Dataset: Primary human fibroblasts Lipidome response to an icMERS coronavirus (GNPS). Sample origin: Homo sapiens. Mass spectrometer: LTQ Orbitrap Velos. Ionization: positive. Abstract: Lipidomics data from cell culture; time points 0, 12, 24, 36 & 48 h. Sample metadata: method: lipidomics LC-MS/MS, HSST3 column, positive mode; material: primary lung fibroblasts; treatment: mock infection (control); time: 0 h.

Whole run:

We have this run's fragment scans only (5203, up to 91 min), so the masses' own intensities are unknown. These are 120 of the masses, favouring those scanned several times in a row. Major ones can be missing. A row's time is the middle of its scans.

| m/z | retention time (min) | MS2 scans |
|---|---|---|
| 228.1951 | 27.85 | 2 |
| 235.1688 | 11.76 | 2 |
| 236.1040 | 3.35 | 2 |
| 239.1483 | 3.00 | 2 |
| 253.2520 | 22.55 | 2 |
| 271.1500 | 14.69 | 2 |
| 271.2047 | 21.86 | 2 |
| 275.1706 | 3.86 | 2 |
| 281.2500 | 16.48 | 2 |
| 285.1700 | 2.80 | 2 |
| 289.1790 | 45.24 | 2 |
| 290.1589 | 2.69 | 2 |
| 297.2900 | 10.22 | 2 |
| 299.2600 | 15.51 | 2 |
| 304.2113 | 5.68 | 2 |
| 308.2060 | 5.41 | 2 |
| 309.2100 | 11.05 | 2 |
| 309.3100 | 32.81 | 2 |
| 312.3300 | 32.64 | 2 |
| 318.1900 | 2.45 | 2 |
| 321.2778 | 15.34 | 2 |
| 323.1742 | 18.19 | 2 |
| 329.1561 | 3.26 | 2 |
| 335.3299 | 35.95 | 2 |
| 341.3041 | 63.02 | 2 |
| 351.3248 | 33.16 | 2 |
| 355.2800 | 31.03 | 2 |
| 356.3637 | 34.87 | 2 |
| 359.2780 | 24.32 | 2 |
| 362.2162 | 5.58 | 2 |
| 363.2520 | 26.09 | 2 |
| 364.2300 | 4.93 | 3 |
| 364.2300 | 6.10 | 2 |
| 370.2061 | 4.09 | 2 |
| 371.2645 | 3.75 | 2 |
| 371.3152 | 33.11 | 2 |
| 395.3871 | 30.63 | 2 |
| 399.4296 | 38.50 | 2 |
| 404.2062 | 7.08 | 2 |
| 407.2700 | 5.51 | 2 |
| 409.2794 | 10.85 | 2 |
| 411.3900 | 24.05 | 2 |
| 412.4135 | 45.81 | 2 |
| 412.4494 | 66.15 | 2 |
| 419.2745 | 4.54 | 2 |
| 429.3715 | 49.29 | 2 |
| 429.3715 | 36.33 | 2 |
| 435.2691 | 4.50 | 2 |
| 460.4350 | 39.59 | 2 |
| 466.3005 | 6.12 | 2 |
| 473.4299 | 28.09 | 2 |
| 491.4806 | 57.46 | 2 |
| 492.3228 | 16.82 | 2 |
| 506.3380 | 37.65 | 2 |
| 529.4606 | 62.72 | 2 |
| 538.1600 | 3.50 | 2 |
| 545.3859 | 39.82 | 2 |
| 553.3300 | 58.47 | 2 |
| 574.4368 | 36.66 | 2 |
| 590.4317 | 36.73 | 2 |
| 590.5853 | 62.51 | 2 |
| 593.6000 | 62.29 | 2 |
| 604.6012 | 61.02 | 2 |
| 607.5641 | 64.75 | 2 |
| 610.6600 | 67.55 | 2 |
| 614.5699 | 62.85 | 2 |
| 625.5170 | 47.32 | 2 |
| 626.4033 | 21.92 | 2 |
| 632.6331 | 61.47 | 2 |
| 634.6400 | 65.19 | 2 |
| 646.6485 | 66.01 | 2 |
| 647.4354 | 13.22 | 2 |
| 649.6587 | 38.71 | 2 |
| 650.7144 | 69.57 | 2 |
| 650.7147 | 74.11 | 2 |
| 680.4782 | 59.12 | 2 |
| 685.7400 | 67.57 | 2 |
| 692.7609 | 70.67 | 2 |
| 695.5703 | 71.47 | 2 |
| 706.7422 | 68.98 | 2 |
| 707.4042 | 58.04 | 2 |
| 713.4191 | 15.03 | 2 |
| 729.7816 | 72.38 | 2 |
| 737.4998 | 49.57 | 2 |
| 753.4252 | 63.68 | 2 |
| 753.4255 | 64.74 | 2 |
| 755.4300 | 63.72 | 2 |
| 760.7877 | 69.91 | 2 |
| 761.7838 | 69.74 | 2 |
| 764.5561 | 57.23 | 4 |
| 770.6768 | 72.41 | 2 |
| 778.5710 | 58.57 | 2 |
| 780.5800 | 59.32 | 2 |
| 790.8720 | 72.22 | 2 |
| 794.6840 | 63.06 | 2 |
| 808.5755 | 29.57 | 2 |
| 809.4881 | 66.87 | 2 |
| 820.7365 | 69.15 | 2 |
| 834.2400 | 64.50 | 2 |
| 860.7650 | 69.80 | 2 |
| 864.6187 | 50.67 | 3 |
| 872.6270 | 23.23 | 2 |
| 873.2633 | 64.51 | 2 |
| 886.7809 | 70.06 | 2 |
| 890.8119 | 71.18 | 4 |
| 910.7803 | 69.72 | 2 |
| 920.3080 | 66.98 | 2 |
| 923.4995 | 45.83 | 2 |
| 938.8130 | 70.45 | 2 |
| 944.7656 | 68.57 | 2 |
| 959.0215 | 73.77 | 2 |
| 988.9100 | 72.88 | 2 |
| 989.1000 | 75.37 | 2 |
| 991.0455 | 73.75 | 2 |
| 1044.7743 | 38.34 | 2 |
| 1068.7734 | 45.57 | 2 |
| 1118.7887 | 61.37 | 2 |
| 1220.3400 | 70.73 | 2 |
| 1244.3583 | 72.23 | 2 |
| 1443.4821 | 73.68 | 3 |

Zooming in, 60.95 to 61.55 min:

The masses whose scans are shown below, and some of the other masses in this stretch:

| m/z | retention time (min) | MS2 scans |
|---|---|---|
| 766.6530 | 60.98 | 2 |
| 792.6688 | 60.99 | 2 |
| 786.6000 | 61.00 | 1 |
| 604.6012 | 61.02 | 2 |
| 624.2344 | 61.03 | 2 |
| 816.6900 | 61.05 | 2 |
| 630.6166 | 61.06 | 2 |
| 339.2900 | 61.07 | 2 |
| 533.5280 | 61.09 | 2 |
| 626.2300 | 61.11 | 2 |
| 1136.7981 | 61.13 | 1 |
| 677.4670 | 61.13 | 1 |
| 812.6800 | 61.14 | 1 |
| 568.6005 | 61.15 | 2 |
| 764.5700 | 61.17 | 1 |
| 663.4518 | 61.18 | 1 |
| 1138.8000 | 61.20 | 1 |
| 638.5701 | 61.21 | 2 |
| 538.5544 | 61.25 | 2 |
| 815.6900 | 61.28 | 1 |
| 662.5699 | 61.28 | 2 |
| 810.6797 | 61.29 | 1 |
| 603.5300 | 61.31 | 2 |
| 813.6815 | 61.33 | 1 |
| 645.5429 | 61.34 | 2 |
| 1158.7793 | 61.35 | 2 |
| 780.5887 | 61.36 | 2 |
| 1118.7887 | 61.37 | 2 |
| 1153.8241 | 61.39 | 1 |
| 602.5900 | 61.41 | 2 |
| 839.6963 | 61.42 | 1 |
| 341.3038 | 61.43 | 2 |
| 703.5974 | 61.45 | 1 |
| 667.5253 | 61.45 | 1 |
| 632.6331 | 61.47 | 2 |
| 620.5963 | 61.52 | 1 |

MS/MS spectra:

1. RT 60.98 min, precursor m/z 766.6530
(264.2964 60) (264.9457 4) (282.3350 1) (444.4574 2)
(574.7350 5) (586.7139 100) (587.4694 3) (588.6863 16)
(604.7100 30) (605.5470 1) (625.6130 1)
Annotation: The ion is C46H88NO7+. A better scan would help confirm this. Some main peaks are unassigned, so the spectrum may be mixed.

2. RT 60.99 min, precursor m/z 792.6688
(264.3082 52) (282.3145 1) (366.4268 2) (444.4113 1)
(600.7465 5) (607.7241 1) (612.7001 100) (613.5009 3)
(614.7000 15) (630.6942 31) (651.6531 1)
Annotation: The ion is C48H90NO7+. A better scan would help confirm this. Some main peaks are unassigned, so the spectrum may be mixed.

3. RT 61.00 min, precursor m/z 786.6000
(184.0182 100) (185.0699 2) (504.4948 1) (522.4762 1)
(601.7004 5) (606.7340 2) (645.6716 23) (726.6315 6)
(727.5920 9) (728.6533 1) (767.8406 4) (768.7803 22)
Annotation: Tentative composition C44H85NO8P+. Some main peaks are unassigned, so the spectrum may be mixed.

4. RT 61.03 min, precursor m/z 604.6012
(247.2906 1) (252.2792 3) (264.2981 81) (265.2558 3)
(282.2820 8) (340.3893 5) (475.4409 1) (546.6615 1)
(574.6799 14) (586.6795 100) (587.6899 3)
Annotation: Tentative composition C40H78NO2+. A better scan would help confirm this. Some main peaks are unassigned, so the spectrum may be mixed.

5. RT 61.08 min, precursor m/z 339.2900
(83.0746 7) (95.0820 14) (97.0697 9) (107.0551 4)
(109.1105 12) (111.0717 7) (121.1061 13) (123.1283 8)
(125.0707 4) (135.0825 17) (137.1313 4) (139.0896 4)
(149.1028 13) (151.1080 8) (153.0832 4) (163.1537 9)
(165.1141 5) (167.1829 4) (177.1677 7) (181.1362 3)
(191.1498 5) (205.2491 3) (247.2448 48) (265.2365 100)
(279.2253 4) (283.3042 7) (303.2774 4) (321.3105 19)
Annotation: The ion is C21H39O3+. A better scan would help confirm this. Some main peaks are unassigned, so the spectrum may be mixed.

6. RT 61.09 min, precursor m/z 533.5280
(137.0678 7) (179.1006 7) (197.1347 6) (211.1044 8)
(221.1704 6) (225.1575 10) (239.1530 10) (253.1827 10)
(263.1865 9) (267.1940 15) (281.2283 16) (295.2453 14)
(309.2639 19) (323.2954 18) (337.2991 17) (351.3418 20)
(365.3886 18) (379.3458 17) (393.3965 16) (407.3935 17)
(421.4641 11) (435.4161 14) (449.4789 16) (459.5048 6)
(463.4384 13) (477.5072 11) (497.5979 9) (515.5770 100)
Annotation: The ion is C36H69O2+. A better scan would help confirm this. Some main peaks are unassigned, so the spectrum may be mixed.

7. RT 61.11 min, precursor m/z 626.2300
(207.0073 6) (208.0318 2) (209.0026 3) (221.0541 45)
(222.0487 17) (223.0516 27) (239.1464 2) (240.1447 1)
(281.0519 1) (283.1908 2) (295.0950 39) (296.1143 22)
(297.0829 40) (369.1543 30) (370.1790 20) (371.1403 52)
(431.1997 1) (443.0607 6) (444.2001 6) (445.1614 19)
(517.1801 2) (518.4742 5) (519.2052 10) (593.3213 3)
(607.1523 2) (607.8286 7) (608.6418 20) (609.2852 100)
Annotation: Reads as siloxane background ion. A better scan would help confirm this.

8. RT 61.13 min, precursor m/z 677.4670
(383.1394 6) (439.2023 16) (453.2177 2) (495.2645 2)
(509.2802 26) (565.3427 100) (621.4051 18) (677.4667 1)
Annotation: Tentative composition C43H66O4P+.
Peak assignments: 383.1394 C22H24O4P+; 439.2023 C26H32O4P+; 509.2802 C31H42O4P+; 565.3427 C35H50O4P+; 621.4051 C39H58O4P+ loss of C4H8; 677.4667 C43H66O4P+ (precursor)

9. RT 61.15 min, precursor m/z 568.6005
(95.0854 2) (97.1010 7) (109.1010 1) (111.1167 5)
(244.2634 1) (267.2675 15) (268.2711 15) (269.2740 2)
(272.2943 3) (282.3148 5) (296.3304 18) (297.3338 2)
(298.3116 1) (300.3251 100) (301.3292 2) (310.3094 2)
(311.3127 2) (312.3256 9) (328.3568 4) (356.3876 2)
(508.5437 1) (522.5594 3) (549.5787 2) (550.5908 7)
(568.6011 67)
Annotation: Formula C37H77NO2 ([M+H]+), rings plus double bonds: 0. No structure assigned.
Peak assignments: 97.1010 C7H13+; 111.1167 C8H15+; 267.2675 C18H35O+; 282.3148 C19H40N+; 296.3304 C20H42N+; 300.3251 C19H42NO+; 312.3256 C20H42NO+; 550.5908 C37H76NO+ loss of H2O; 568.6011 C37H78NO2+ (precursor)

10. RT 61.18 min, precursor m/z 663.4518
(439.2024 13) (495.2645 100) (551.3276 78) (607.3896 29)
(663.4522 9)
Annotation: Likely Tris(2,4-di-tert-butylphenyl)phosphate, CC(C)(C)c1ccc(OP(=O)(Oc2ccc(C(C)(C)C)cc2C(C)(C)C)Oc2ccc(C(C)(C)C)cc2C(C)(C)C)c(C(C)(C)C)c1 or a close isomer (C42H63O4P, [M+H]+).
Peak assignments: 439.2024 C26H32O4P+; 495.2645 C30H40O4P+; 551.3276 C34H48O4P+; 607.3896 C38H56O4P+ loss of C4H8; 663.4522 C42H64O4P+ (precursor)
Structure candidates for C42H63O4P [M+H]+, most likely first: 0.40 Tris(2,4-di-tert-butylphenyl)phosphate, CC(C)(C)c1ccc(OP(=O)(Oc2ccc(C(C)(C)C)cc2C(C)(C)C)Oc2ccc(C(C)(C)C)cc2C(C)(C)C)c(C(C)(C)C)c1; 0.04 tris(3,5-ditert-butylphenyl) phosphate, CC(C)(C)c1cc(OP(=O)(Oc2cc(C(C)(C)C)cc(C(C)(C)C)c2)Oc2cc(C(C)(C)C)cc(C(C)(C)C)c2)cc(C(C)(C)C)c1; 0.56 none of these

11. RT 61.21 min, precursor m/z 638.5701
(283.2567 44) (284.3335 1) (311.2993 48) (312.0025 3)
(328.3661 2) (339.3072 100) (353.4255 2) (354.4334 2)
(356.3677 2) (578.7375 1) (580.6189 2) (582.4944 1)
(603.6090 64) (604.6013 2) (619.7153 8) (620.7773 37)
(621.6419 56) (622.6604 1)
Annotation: Tentative composition C39H76NO5+. Some main peaks are unassigned, so the spectrum may be mixed.

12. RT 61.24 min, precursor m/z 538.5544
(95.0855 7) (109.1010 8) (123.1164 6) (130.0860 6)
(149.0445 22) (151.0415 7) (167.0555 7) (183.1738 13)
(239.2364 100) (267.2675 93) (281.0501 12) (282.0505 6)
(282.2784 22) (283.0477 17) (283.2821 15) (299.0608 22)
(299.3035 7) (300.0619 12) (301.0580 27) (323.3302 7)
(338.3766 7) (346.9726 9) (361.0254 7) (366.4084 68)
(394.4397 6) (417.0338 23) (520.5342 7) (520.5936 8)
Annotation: Small ions: 123.1164 C9H15+, 109.1010 C8H13+, 95.0855 C7H11+. Formula: undetermined. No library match.

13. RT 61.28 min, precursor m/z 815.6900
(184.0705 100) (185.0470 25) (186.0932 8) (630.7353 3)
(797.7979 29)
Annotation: Tentative composition C47H94N2O6P+. The selected precursor is its M+2 isotope peak.

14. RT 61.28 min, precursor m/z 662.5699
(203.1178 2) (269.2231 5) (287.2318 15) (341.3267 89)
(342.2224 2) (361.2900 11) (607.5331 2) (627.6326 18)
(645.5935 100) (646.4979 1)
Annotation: The ion is C41H76NO5+. A better scan would help confirm this. Some main peaks are unassigned, so the spectrum may be mixed.

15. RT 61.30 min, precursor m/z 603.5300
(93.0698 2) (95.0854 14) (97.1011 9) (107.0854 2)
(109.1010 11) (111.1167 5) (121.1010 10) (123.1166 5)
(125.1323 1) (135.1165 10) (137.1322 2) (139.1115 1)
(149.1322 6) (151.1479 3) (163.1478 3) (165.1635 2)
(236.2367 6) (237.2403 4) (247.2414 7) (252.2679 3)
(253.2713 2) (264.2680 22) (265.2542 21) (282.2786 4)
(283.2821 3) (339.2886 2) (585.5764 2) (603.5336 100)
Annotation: The ion is C39H71O4+.
Peak assignments: 93.0698 C7H9+; 95.0854 C7H11+; 97.1011 C7H13+; 107.0854 C8H11+; 109.1010 C8H13+; 111.1167 C8H15+; 121.1010 C9H13+; 123.1166 C9H15+; 125.1323 C9H17+; 135.1165 C10H15+; 137.1322 C10H17+; 139.1115 C9H15O+; 149.1322 C11H17+; 151.1479 C11H19+; 163.1478 C12H19+; 165.1635 C12H21+; 247.2414 C18H31+; 339.2886 C21H39O3+; 603.5336 C39H71O4+ (precursor)

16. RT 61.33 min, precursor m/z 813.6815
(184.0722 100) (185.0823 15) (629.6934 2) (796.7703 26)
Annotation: Lipid SM 42:2;O2 (C47H93N2O6P, [M+H]+); chains and positions are not fixed.
Peak assignments: 184.0722 C5H15NO4P+; 185.0823 C12H11NO+•

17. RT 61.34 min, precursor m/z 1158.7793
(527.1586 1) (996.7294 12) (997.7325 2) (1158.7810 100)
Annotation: Tentatively CCCCCCCCCCCCCC=CC(O)C(COC1OC(CO)C(O)C(OC2OC(CO)C(O)C(O)C2O)C1OC1OC(CO)C(O)C(O)C1O)NC(=O)CCCCCCCCCCCCCCCCCCCCCCC or a related isomer (C60H113NO18, [M+Na]+). Class: Sphingolipids.
Peak assignments: 996.7294 C54H103NNaO13+; 1158.7810 C60H113NNaO18+ (precursor)
Structure candidates for C60H113NO18 [M+Na]+, most likely first: 0.28 CCCCCCCCCCCCCC=CC(O)C(COC1OC(CO)C(O)C(OC2OC(CO)C(O)C(O)C2O)C1OC1OC(CO)C(O)C(O)C1O)NC(=O)CCCCCCCCCCCCCCCCCCCCCCC; 0.09 CCCCCCCCCCCCCC=CC(O)C(COC1OC(COC2OC(CO)C(OC3OC(CO)C(O)C(O)C3O)C(O)C2O)C(O)C(O)C1O)NC(=O)CCCCCCCCCCCCCCCCCCCCCCC; 0.07 CCCCCCCCCCCCCC=CC(O)C(COC1OC(CO)C(OC2OC(CO)C(OC3OC(CO)C(O)C(O)C3O)C(O)C2O)C(O)C1O)NC(=O)CCCCCCCCCCCCCCCCCCCCCCC; 0.05 iGb3Cer d18:1/24:0, CCCCCCCCCCCCCC=CC(O)C(COC1OC(CO)C(OC2OC(CO)C(O)C(OC3OC(CO)C(O)C(O)C3O)C2O)C(O)C1O)NC(=O)CCCCCCCCCCCCCCCCCCCCCCC; 0.51 none of these

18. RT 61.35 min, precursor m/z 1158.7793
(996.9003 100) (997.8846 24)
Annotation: Tentative composition C60H113NNaO18+. A better scan would help confirm this.

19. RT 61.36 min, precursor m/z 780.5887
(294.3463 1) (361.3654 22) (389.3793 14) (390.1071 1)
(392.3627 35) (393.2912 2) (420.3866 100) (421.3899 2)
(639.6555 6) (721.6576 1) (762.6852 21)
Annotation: Tentative composition C45H83NO7P+.

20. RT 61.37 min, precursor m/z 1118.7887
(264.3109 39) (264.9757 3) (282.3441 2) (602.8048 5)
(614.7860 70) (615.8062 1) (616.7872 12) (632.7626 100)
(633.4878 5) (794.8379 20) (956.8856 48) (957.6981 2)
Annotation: The ion is C60H112NO17+. A better scan would help confirm this. Some main peaks are unassigned, so the spectrum may be mixed.

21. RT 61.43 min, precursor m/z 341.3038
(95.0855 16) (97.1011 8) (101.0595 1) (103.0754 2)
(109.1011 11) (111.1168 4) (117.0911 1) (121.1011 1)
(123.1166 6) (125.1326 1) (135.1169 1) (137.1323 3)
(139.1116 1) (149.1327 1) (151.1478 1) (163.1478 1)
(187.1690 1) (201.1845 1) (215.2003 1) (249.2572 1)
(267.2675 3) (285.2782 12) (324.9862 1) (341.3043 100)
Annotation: The ion is C21H41O3+.
Peak assignments: 95.0855 C7H11+; 97.1011 C7H13+; 103.0754 C5H11O2+; 109.1011 C8H13+; 111.1168 C8H15+; 117.0911 C6H13O2+; 121.1011 C9H13+; 123.1166 C9H15+; 125.1326 C9H17+; 135.1169 C10H15+; 137.1323 C10H17+; 149.1327 C11H17+; 151.1478 C11H19+; 187.1690 C11H23O2+; 215.2003 C13H27O2+; 249.2572 C18H33+ loss of C3H8O3; 267.2675 C18H35O+ loss of C3H6O2; 285.2782 C18H37O2+ loss of C3H4O; 341.3043 C21H41O3+ (precursor)

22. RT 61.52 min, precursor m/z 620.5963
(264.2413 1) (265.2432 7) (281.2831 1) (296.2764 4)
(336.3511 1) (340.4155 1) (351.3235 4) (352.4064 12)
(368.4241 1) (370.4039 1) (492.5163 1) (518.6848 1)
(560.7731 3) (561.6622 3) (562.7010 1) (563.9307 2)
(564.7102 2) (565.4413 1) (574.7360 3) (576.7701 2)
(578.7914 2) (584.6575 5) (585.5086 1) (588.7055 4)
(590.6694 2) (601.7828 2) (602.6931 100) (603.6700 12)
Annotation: Reads as inorganic or metal-containing ion.

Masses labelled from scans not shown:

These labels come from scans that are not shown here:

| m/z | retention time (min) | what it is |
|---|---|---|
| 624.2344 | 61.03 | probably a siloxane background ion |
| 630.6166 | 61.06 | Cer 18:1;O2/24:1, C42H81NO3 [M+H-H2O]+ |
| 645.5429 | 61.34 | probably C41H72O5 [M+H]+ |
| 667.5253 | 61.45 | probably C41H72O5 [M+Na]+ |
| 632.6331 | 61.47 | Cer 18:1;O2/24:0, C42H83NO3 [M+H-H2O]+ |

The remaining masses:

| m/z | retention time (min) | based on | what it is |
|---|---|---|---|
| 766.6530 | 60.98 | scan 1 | probably C46H88NO7+ (the spectrum may be mixed) |
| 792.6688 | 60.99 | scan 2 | probably C48H90NO7+ (the spectrum may be mixed) |
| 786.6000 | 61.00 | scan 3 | tentatively C44H85NO8P+ (the spectrum may be mixed) |
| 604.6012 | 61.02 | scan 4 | tentatively C40H78NO2+ (the spectrum may be mixed) |
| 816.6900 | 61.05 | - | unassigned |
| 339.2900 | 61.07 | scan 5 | probably C21H39O3+ (the spectrum may be mixed) |
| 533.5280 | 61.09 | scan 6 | probably C36H69O2+ (the spectrum may be mixed) |
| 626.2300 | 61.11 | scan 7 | probably a siloxane background ion |
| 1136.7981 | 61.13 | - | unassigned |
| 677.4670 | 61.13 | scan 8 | tentatively C43H66O4P+ |
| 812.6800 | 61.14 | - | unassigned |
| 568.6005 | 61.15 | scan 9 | probably C37H77NO2 [M+H]+ |
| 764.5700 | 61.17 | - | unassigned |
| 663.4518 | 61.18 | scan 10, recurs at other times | likely Tris(2,4-di-tert-butylphenyl)phosphate or an isomer, C42H63O4P [M+H]+, usually a lab contaminant (perhaps background, or a peak's tail) |
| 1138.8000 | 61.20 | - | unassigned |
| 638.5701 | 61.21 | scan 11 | tentatively C39H76NO5+ (the spectrum may be mixed) |
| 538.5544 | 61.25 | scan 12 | unassigned |
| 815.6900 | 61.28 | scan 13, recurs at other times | perhaps an isotope peak of C47H94N2O6P+ (perhaps background, or a peak's tail) |
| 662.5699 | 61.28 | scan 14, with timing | probably [M+NH4]+ of the molecule that gives 645.5429 (C41H72O5) |
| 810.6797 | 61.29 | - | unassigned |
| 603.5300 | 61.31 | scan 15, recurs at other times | C39H71O4+ (perhaps background, or a peak's tail) |
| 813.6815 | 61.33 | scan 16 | SM 42:2;O2, C47H93N2O6P [M+H]+ |
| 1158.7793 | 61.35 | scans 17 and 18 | tentatively CCCCCCCCCCCCCC=CC(O)C(COC1OC(CO)C(O)C(OC2OC(CO)C(O)C(O)C2O)C1OC1OC(CO)C(O)C(O)C1O)NC(=O)CCCCCCCCCCCCCCCCCCCCCCC or an isomer, C60H113NO18 [M+Na]+ |
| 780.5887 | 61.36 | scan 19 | tentatively C45H83NO7P+ |
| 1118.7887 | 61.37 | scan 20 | probably C60H112NO17+ (the spectrum may be mixed) |
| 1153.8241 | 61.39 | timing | probably [M+NH4]+ of the molecule that gives 1158.7793 (C60H113NO18) |
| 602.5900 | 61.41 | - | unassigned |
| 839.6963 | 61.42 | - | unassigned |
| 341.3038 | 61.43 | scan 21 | C21H41O3+ |
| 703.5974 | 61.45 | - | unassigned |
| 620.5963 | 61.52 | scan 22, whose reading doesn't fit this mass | unassigned |

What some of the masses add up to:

- At 61.34 min, 2 masses probably come from one molecule, C41H72O5: 645.5429 [M+H]+ and 662.5699 [M+NH4]+.
- At 61.35 min, 2 masses probably come from one molecule, tentatively CCCCCCCCCCCCCC=CC(O)C(COC1OC(CO)C(O)C(OC2OC(CO)C(O)C(O)C2O)C1OC1OC(CO)C(O)C(O)C1O)NC(=O)CCCCCCCCCCCCCCCCCCCCCCC or an isomer (C60H113NO18): 1158.7793 [M+Na]+ and 1153.8241 [M+NH4]+.